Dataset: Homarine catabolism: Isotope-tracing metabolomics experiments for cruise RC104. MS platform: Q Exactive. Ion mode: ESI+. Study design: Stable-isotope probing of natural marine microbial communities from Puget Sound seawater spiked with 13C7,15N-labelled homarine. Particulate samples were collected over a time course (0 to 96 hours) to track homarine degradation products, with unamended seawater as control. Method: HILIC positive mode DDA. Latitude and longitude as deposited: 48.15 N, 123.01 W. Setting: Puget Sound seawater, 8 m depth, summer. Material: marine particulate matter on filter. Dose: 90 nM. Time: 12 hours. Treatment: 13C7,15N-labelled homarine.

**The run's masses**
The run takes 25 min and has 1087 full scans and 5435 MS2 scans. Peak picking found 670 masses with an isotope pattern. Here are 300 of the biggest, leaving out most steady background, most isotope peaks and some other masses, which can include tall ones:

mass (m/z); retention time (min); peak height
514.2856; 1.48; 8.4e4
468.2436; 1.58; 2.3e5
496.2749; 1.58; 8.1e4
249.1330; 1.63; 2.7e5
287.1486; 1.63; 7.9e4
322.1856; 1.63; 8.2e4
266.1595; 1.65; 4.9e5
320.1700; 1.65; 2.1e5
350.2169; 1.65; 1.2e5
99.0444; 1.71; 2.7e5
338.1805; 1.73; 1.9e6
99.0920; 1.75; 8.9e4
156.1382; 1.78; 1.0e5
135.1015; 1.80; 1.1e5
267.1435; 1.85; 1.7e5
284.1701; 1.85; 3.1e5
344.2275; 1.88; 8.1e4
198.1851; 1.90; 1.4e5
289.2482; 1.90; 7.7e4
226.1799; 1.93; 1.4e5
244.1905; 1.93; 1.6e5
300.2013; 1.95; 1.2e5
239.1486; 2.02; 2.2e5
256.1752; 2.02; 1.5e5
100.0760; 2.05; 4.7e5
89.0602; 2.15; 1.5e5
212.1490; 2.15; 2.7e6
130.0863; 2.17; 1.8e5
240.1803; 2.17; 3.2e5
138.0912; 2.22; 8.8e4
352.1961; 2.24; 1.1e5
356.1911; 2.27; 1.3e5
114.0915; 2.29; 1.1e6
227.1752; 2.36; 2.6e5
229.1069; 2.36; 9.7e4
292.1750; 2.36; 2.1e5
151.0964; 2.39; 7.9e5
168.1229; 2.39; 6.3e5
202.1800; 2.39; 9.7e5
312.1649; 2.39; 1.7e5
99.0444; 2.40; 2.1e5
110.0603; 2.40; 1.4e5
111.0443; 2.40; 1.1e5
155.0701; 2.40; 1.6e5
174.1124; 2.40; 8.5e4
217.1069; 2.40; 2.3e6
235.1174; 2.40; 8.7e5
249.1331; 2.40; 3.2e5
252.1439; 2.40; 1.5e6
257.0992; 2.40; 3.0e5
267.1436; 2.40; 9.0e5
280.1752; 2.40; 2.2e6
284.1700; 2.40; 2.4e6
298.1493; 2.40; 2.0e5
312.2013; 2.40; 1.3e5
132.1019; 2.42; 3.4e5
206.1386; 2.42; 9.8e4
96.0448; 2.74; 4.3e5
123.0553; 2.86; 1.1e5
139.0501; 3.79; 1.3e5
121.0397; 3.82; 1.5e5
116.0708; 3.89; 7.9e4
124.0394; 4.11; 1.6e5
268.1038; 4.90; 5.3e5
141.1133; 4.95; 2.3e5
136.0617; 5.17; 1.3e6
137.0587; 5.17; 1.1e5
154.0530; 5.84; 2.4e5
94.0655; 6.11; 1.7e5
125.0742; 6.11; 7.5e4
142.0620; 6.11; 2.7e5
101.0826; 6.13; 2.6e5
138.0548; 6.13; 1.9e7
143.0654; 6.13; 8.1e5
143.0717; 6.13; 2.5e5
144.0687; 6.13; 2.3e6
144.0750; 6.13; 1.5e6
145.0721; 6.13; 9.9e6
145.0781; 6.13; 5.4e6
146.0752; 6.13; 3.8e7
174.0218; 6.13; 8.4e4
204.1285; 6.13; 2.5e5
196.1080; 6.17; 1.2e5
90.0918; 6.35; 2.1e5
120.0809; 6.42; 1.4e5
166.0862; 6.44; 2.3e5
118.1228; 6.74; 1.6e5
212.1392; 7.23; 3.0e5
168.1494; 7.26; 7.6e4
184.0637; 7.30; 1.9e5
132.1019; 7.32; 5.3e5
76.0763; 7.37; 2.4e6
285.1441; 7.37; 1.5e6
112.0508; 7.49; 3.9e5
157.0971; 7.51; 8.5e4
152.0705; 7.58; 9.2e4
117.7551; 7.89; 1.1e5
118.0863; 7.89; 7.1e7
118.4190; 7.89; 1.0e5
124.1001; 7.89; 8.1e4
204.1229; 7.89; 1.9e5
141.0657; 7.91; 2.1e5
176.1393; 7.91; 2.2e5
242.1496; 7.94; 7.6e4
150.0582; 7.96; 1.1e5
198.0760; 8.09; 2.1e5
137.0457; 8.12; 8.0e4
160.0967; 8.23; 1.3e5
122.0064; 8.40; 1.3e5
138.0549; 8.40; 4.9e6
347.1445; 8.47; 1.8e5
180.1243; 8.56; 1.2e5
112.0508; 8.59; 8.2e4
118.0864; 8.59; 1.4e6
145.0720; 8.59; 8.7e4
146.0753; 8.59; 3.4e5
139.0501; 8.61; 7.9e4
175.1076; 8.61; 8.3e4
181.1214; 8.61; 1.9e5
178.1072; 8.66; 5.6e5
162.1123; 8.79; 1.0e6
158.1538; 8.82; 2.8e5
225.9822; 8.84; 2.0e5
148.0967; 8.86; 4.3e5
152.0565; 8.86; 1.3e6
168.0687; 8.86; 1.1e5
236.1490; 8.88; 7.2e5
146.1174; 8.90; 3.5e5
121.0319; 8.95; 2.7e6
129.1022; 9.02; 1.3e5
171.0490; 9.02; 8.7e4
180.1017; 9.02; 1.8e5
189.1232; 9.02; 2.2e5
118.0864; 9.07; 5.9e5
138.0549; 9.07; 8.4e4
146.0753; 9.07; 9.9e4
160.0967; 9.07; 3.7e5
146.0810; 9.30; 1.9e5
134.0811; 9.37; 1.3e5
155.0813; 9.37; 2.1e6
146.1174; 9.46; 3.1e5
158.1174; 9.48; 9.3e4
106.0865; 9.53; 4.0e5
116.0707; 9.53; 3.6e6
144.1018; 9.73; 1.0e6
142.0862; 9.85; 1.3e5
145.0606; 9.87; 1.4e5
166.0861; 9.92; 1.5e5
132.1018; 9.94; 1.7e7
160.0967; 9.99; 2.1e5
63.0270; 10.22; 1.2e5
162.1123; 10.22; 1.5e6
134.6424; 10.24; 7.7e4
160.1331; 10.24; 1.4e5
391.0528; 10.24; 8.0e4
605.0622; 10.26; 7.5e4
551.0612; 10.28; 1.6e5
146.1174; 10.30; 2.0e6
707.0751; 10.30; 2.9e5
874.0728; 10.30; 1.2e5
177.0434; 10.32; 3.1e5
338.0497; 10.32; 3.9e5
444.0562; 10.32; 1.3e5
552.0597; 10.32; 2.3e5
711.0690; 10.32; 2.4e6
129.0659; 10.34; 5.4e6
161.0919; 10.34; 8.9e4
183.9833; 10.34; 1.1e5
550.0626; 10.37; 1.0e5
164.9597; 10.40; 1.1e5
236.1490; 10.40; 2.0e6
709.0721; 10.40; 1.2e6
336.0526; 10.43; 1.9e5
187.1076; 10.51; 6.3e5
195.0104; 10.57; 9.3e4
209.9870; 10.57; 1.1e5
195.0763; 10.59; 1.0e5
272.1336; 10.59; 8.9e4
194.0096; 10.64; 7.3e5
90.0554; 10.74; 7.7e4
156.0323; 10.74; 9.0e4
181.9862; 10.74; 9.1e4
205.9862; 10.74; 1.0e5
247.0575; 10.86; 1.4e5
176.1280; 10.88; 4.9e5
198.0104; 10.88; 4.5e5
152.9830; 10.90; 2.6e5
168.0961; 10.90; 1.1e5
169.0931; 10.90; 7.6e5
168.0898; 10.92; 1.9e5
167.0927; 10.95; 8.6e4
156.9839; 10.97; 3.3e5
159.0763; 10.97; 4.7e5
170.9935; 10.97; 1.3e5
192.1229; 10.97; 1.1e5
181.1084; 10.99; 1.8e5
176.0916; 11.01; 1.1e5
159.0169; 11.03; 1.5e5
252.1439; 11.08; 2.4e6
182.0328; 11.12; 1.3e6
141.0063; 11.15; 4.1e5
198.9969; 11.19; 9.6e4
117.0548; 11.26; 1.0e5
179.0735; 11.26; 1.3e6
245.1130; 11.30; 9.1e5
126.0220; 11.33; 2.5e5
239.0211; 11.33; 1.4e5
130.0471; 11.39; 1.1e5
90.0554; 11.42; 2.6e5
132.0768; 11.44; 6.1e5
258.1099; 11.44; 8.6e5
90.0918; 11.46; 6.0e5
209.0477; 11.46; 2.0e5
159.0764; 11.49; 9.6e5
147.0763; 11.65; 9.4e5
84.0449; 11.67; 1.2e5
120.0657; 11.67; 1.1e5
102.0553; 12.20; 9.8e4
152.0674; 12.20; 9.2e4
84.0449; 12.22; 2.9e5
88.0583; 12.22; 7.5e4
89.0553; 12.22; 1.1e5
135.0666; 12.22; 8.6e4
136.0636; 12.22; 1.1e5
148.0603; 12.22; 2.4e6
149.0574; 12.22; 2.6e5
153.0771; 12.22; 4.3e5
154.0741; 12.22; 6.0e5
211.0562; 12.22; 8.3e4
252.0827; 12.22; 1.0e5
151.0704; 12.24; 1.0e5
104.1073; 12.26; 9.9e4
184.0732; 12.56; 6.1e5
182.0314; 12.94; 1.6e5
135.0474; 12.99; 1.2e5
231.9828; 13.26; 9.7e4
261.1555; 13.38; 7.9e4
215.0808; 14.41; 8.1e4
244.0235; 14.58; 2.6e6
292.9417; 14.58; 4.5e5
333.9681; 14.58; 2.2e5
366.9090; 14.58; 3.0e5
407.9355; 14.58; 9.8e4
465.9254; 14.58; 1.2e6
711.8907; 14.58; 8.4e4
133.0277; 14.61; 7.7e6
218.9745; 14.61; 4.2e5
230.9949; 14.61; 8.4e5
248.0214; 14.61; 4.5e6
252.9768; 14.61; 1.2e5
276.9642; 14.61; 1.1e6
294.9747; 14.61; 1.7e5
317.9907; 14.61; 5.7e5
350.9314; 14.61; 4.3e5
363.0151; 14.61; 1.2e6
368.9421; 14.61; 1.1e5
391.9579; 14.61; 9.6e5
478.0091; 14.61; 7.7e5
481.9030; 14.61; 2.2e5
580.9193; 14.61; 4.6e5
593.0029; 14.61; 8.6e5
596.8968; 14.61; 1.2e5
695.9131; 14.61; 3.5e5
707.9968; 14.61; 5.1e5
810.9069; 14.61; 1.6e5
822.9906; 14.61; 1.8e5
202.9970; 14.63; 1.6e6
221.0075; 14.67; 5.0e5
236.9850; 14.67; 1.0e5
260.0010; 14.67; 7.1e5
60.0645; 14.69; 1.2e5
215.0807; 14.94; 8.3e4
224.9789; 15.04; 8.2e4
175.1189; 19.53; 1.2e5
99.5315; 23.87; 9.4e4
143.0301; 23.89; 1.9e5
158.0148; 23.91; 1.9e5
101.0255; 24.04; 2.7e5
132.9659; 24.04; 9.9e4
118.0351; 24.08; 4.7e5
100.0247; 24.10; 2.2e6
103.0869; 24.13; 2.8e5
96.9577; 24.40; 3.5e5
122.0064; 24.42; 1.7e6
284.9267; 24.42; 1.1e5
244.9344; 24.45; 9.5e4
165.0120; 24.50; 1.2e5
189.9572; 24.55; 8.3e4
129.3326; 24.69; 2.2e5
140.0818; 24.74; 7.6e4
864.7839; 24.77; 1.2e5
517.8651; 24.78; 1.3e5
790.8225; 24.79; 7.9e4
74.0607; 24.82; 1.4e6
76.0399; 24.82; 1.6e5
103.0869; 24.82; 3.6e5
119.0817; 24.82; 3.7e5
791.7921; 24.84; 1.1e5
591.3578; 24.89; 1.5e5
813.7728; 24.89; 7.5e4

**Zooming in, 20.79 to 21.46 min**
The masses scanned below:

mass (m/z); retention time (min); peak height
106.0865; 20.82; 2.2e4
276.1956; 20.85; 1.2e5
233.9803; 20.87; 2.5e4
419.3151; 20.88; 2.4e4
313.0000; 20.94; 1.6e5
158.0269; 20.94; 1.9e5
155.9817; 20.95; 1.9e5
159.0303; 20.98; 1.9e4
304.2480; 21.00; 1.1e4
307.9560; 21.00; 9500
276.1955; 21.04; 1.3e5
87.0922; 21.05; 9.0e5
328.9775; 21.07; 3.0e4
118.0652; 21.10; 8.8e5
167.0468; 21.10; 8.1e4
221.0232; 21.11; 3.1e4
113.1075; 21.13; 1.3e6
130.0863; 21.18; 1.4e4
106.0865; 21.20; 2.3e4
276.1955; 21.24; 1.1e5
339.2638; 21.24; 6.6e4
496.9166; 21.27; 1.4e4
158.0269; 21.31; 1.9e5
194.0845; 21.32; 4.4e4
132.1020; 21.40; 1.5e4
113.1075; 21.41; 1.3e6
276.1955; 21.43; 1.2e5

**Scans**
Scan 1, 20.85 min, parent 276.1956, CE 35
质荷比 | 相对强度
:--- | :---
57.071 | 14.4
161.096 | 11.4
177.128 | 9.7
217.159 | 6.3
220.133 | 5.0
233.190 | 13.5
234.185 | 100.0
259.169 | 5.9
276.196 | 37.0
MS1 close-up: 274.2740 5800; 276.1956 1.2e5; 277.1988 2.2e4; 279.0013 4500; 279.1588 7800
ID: Composition C17H26NO2+; not identified further.
Structure candidates for C17H25NO2 [M+H]+, most likely first:
- CC(C)(C)c1cc(C2CC(=O)N2)cc(C(C)(C)C)c1O (in silico) (0.10)
- 3-(3,5-ditert-butyl-2-hydroxyphenyl)prop-2-enamide, CC(C)(C)c1cc(C=CC(N)=O)c(O)c(C(C)(C)C)c1 (0.03)
- other (0.87)
Assigned peaks:
- m/z 276.196 C17H26NO2+ precursor
- m/z 259.169 C17H23O2+
- m/z 234.185 C15H24NO+
- m/z 233.190 C16H25O+
- m/z 220.133 C13H18NO2+
- m/z 217.159 C15H21O+
- m/z 177.128 C12H17O+
- m/z 161.096 C11H13O+
- m/z 57.071 C4H9+

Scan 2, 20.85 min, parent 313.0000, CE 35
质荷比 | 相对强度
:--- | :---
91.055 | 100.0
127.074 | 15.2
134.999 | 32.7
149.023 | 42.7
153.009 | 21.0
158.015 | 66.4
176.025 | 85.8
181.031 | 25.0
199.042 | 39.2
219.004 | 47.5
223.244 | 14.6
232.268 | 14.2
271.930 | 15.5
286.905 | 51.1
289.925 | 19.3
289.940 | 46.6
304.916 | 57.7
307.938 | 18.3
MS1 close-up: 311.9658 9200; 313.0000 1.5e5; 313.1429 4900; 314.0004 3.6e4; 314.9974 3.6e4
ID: Small ions: 149.023 C8H5O3+, 91.055 C7H7+. Commonly read as 149.023 (phthalate), 91.055 (benzyl or tropylium), though other structures fit. No confident formula. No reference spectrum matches.

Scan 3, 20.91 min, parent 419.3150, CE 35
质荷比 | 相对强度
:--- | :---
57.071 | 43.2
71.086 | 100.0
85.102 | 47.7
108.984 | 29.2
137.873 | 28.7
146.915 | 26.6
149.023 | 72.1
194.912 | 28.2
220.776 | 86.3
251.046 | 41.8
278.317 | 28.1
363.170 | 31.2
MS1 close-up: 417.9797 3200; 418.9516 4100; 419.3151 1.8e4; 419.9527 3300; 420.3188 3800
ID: Ion C26H43O4+, likely [M+H]+ of C26H42O4; structure open. Some main peaks are unassigned, so the spectrum may be mixed.

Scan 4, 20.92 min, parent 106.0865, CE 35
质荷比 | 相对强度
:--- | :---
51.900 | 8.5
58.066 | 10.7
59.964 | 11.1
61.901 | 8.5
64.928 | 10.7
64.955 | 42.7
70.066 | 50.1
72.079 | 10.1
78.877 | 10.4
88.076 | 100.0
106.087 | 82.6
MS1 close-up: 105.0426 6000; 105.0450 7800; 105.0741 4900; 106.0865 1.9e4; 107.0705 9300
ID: Tentatively Diethanolamine, OCCNCCO (C4H11NO2, [M+H]+). A better scan would help confirm this.
Structure candidates for C4H11NO2 [M+H]+, most likely first:
- Diethanolamine, OCCNCCO (0.63)
- other (0.37)
Assigned peaks:
- m/z 106.087 C4H12NO2+ precursor
- m/z 88.076 C4H10NO+
- m/z 70.066 C4H8N+
- m/z 58.066 C3H8N+

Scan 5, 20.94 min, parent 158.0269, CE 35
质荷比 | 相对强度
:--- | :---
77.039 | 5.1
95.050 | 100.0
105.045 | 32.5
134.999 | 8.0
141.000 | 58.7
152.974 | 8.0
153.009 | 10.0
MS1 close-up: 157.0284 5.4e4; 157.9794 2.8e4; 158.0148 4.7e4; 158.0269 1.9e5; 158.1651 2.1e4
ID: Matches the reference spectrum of Benzenesulfonamide. Formula C6H7NO2S, ion [M+H]+, structure N=S(=O)(O)c1ccccc1.
Assigned peaks:
- m/z 141.000 C6H5O2S+
- m/z 95.050 C6H7O+
- m/z 77.039 C6H5+ phenyl

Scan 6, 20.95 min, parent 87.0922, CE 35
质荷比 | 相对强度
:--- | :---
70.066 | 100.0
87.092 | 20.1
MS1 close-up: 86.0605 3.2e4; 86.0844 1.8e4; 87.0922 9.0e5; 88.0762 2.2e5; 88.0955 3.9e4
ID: Ion C4H11N2+, likely [M+H]+ of C4H10N2; structure open.
Structure candidates for C4H10N2 [M+H]+, most likely first:
- 2-methylprop-1-ene-1,1-diamine, CC(C)=C(N)N (0.11)
- 1-imino-2-methylpropan-2-amine, CC(C)(N)C=N (0.04)
- but-3-ene-1,1-diamine, C=CCC(N)N (0.04)
- 2-(methylideneamino)propan-2-amine, C=NC(C)(C)N (0.04)
- pyrrolidin-3-amine, NC1CCNC1 (0.03)
- other (0.74)
Assigned peaks:
- m/z 87.092 C4H11N2+ precursor
- m/z 70.066 C4H8N+

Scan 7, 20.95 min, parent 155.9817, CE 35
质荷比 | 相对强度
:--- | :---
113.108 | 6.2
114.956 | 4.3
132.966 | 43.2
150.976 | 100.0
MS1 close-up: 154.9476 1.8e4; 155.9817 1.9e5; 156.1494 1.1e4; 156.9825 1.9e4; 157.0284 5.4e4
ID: Reads as inorganic or metal-containing ion.

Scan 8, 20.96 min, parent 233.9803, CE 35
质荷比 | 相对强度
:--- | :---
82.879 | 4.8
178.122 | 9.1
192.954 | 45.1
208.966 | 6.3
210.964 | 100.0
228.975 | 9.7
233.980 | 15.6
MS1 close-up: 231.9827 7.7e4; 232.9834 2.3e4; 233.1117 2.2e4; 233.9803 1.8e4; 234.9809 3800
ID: Reads as inorganic or metal-containing ion.

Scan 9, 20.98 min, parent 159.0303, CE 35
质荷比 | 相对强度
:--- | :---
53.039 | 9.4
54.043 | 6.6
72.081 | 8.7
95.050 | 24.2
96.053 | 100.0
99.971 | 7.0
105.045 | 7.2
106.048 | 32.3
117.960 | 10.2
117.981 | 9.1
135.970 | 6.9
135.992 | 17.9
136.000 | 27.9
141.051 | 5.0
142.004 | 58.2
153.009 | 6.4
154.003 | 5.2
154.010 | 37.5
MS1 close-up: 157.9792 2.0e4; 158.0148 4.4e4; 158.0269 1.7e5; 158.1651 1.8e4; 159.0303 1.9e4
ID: Composition C6H8NO2S+; not identified further. The selected precursor is its M+1 isotope peak. The spectrum may be mixed.

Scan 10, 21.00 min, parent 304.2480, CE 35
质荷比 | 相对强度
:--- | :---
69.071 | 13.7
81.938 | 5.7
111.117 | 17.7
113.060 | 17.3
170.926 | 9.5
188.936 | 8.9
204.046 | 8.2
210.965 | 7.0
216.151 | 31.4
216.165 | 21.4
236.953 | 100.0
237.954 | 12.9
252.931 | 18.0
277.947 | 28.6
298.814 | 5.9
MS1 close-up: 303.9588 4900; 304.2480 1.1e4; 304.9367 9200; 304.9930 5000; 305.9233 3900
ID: Small ions: 111.117 C8H15+. No confident formula. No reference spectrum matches.

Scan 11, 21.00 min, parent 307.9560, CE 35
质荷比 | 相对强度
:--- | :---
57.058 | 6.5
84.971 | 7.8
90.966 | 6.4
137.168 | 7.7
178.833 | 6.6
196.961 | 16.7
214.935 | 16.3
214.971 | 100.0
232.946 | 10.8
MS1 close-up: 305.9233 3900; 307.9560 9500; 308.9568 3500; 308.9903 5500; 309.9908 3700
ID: Reads as inorganic or metal-containing ion.

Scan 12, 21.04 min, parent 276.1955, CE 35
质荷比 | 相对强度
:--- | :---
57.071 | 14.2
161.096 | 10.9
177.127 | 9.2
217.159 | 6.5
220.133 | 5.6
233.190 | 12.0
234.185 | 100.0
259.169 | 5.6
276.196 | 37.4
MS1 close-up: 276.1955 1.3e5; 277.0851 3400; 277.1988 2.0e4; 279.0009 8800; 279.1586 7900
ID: Composition C17H26NO2+; not identified further.
Structure candidates for C17H25NO2 [M+H]+, most likely first:
- CC(C)(C)c1cc(C2CC(=O)N2)cc(C(C)(C)C)c1O (in silico) (0.10)
- 3-(3,5-ditert-butyl-2-hydroxyphenyl)prop-2-enamide, CC(C)(C)c1cc(C=CC(N)=O)c(O)c(C(C)(C)C)c1 (0.03)
- other (0.87)
Assigned peaks:
- m/z 276.196 C17H26NO2+ precursor
- m/z 259.169 C17H23O2+
- m/z 234.185 C15H24NO+
- m/z 233.190 C16H25O+
- m/z 220.133 C13H18NO2+
- m/z 217.159 C15H21O+
- m/z 177.127 C12H17O+
- m/z 161.096 C11H13O+
- m/z 57.071 C4H9+

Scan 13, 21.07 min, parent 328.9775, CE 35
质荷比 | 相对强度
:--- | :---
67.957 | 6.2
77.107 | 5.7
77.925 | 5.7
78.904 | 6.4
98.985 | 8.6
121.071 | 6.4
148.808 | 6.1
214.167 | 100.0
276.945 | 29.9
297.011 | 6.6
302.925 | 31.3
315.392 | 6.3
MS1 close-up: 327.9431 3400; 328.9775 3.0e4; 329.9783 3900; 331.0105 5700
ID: Reads as inorganic or metal-containing ion. A better scan would help confirm this.

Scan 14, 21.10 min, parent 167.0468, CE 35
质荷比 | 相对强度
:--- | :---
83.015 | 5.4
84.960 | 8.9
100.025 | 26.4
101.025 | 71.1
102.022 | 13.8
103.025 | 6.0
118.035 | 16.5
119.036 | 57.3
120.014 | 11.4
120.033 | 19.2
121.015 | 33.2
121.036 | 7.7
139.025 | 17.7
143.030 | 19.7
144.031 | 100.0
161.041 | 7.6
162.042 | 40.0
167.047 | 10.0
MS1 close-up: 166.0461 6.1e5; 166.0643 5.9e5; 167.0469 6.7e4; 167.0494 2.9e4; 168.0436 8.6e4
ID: No confident formula. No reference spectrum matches. The spectrum may be mixed.

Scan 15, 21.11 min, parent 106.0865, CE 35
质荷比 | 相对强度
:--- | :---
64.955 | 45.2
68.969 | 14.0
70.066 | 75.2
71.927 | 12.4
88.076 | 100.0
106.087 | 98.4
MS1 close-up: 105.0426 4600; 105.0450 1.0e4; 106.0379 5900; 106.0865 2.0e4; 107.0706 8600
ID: Diethanolamine, OCCNCCO; C4H11NO2, [M+H]+. No standard was run. Likely class: Organonitrogen compounds.
Structure candidates for C4H11NO2 [M+H]+, most likely first:
- Diethanolamine, OCCNCCO (0.96)
- other (0.04)
Assigned peaks:
- m/z 106.087 C4H12NO2+ precursor
- m/z 88.076 C4H10NO+
- m/z 70.066 C4H8N+

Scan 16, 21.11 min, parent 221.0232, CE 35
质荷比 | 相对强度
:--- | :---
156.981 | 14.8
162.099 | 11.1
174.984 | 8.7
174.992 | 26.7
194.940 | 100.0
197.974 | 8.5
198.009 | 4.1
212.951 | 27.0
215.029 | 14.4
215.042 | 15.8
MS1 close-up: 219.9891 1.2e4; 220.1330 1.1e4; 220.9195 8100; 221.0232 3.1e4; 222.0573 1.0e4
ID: Reads as inorganic or metal-containing ion.

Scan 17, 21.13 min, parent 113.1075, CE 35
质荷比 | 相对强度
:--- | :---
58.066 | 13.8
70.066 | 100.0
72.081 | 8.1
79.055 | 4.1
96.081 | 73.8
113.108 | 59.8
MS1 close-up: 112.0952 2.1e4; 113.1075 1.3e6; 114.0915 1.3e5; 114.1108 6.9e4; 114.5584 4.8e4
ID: Ion C6H13N2+, likely [M+H]+ of C6H12N2; structure open.
Assigned peaks:
- m/z 113.108 C6H13N2+ precursor
- m/z 96.081 C6H10N+
- m/z 72.081 C4H10N+
- m/z 70.066 C4H8N+
- m/z 58.066 C3H8N+

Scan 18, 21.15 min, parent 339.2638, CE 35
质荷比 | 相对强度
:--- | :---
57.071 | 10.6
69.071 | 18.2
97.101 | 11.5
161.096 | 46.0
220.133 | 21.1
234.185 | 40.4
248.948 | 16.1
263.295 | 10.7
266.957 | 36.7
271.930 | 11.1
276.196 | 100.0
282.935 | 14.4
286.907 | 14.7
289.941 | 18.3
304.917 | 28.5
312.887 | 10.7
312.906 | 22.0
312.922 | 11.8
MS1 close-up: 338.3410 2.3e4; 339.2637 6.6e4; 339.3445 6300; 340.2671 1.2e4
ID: Small ions: 97.101 C7H13+. No confident formula. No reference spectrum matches.

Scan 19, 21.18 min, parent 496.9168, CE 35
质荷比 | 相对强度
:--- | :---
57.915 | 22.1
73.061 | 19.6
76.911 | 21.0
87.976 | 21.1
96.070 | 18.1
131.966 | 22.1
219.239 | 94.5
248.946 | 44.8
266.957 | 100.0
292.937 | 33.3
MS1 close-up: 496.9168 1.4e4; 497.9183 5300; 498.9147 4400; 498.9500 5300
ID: Reads as inorganic or metal-containing ion.

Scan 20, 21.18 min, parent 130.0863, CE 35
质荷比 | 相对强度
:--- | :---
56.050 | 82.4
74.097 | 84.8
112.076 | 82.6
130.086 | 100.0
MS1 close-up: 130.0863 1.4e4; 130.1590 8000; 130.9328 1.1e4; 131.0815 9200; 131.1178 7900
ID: Ion C6H12NO2+, likely [M+H]+ of C6H11NO2; structure open.
Structure candidates for C6H11NO2 [M+H]+, most likely first:
- Nipecotic acid, O=C(O)C1CCCNC1 (0.34)
- Isonipecotic acid, O=C(O)C1CCNCC1 (0.08)
- other (0.58)
Assigned peaks:
- m/z 130.086 C6H12NO2+ precursor
- m/z 112.076 C6H10NO+
- m/z 74.097 C4H12N+
- m/z 56.050 C3H6N+

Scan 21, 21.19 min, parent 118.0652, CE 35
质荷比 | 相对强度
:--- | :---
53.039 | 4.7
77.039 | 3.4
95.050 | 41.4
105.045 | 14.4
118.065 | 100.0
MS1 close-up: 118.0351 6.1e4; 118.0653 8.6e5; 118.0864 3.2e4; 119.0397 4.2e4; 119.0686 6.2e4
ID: Tentative composition C8H8N+.

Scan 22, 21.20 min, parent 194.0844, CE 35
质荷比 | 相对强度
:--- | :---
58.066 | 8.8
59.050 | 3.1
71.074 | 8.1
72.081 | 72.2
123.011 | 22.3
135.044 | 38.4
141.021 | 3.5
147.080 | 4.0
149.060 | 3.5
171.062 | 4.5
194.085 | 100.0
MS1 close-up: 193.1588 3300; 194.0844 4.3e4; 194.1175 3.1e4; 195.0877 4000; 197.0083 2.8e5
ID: Tentative composition C7H16NO3S+.
Assigned peaks:
- m/z 194.085 C7H16NO3S+ precursor
- m/z 123.011 C3H7O3S+
- m/z 72.081 C4H10N+
- m/z 59.050 C3H7O+
- m/z 58.066 C3H8N+

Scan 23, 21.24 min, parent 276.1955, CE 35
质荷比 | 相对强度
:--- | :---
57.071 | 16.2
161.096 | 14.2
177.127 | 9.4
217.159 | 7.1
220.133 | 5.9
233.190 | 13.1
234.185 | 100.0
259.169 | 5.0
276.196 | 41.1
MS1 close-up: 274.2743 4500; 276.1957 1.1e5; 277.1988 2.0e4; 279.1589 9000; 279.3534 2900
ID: Composition C17H26NO2+; not identified further.
Structure candidates for C17H25NO2 [M+H]+, most likely first:
- CC(C)(C)c1cc(C2CC(=O)N2)cc(C(C)(C)C)c1O (in silico) (0.10)
- 3-(3,5-ditert-butyl-2-hydroxyphenyl)prop-2-enamide, CC(C)(C)c1cc(C=CC(N)=O)c(O)c(C(C)(C)C)c1 (0.03)
- other (0.87)
Assigned peaks:
- m/z 276.196 C17H26NO2+ precursor
- m/z 259.169 C17H23O2+
- m/z 234.185 C15H24NO+
- m/z 233.190 C16H25O+
- m/z 220.133 C13H18NO2+
- m/z 217.159 C15H21O+
- m/z 177.127 C12H17O+
- m/z 161.096 C11H13O+
- m/z 57.071 C4H9+

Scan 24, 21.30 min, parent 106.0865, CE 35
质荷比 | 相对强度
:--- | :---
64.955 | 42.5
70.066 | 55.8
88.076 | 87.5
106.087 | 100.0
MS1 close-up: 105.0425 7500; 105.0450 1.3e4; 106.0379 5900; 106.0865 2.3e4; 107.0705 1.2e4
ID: Diethanolamine, OCCNCCO; C4H11NO2, [M+H]+. No standard was run. Likely class: Organonitrogen compounds.
Structure candidates for C4H11NO2 [M+H]+, most likely first:
- Diethanolamine, OCCNCCO (0.96)
- other (0.04)
Assigned peaks:
- m/z 106.087 C4H12NO2+ precursor
- m/z 88.076 C4H10NO+
- m/z 70.066 C4H8N+

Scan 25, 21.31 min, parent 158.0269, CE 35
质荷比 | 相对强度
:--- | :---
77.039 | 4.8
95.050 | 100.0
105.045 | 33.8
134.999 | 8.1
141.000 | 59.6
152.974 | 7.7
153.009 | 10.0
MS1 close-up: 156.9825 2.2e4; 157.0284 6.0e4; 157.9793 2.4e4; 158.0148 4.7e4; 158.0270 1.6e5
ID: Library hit: Benzenesulfonamide; C6H7NO2S; [M+H]+; N=S(=O)(O)c1ccccc1.
Assigned peaks:
- m/z 141.000 C6H5O2S+
- m/z 95.050 C6H7O+
- m/z 77.039 C6H5+ phenyl

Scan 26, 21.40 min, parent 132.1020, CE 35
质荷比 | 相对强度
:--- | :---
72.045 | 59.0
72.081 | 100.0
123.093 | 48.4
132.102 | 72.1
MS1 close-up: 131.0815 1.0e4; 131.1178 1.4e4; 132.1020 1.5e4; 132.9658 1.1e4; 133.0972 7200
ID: Composition C6H14NO2+; not identified further.
Assigned peaks:
- m/z 132.102 C6H14NO2+ precursor
- m/z 72.081 C4H10N+
- m/z 72.045 C3H6NO+

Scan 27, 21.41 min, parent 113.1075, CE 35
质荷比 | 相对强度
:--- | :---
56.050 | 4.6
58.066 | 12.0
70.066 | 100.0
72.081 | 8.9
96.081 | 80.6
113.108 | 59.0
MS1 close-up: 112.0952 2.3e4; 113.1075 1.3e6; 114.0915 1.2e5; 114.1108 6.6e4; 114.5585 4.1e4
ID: Ion C6H13N2+, likely [M+H]+ of C6H12N2; structure open.
Assigned peaks:
- m/z 113.108 C6H13N2+ precursor
- m/z 96.081 C6H10N+
- m/z 72.081 C4H10N+
- m/z 70.066 C4H8N+
- m/z 58.066 C3H8N+
- m/z 56.050 C3H6N+

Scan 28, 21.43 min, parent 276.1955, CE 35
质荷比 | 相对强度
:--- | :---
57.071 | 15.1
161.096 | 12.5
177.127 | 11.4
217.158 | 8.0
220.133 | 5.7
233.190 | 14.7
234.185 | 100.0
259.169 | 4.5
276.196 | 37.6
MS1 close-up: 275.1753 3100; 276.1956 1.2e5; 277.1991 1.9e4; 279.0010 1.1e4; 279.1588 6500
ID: Composition C17H26NO2+; not identified further.
Structure candidates for C17H25NO2 [M+H]+, most likely first:
- CC(C)(C)c1cc(C2CC(=O)N2)cc(C(C)(C)C)c1O (in silico) (0.10)
- 3-(3,5-ditert-butyl-2-hydroxyphenyl)prop-2-enamide, CC(C)(C)c1cc(C=CC(N)=O)c(O)c(C(C)(C)C)c1 (0.03)
- other (0.87)
Assigned peaks:
- m/z 276.196 C17H26NO2+ precursor
- m/z 259.169 C17H23O2+
- m/z 234.185 C15H24NO+
- m/z 233.190 C16H25O+
- m/z 220.133 C13H18NO2+
- m/z 217.158 C15H21O+
- m/z 177.127 C12H17O+
- m/z 161.096 C11H13O+
- m/z 57.071 C4H9+

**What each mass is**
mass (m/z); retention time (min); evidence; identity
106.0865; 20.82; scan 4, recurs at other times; tentatively Diethanolamine, C4H11NO2 [M+H]+, usually a lab contaminant (perhaps background, or a peak's tail)
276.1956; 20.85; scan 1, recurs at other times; C17H26NO2+ (perhaps background, or a peak's tail)
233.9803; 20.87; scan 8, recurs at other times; probably an inorganic or metal-containing ion (perhaps background, or a peak's tail)
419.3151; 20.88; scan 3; probably C26H42O4 [M+H]+ (the spectrum may be mixed)
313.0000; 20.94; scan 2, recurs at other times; unknown (perhaps background, or a peak's tail)
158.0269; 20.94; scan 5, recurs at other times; putatively Benzenesulfonamide, C6H7NO2S [M+H]+ (perhaps background, or a peak's tail)
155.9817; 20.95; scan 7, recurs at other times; probably an inorganic or metal-containing ion (perhaps background, or a peak's tail)
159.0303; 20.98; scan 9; perhaps an isotope peak of C6H8NO2S+
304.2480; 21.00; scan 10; unknown
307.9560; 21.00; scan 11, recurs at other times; probably an inorganic or metal-containing ion (perhaps background, or a peak's tail)
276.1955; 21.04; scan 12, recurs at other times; C17H26NO2+ (perhaps background, or a peak's tail)
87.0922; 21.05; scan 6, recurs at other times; probably C4H10N2 [M+H]+ (perhaps background, or a peak's tail)
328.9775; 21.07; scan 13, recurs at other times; probably an inorganic or metal-containing ion (perhaps background, or a peak's tail)
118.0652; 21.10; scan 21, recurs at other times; tentatively C8H8N+ (perhaps background, or a peak's tail)
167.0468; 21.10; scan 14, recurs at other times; unknown (perhaps background, or a peak's tail)
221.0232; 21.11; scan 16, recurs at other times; probably an inorganic or metal-containing ion (perhaps background, or a peak's tail)
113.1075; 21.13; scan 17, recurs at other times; probably C6H12N2 [M+H]+ (perhaps background, or a peak's tail)
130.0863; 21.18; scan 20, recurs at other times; probably C6H11NO2 [M+H]+ (perhaps background, or a peak's tail)
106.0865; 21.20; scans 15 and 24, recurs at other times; Diethanolamine, C4H11NO2 [M+H]+, usually a lab contaminant (perhaps background, or a peak's tail)
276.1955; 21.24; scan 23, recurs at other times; C17H26NO2+ (perhaps background, or a peak's tail)
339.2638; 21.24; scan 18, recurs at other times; unknown (perhaps background, or a peak's tail)
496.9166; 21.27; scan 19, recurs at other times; probably an inorganic or metal-containing ion (perhaps background, or a peak's tail)
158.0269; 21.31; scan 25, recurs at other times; putatively Benzenesulfonamide, C6H7NO2S [M+H]+ (perhaps background, or a peak's tail)
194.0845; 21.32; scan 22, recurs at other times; tentatively C7H16NO3S+ (perhaps background, or a peak's tail)
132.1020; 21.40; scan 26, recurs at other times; C6H14NO2+ (perhaps background, or a peak's tail)
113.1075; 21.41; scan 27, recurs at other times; probably C6H12N2 [M+H]+ (perhaps background, or a peak's tail)
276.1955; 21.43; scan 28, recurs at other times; C17H26NO2+ (perhaps background, or a peak's tail)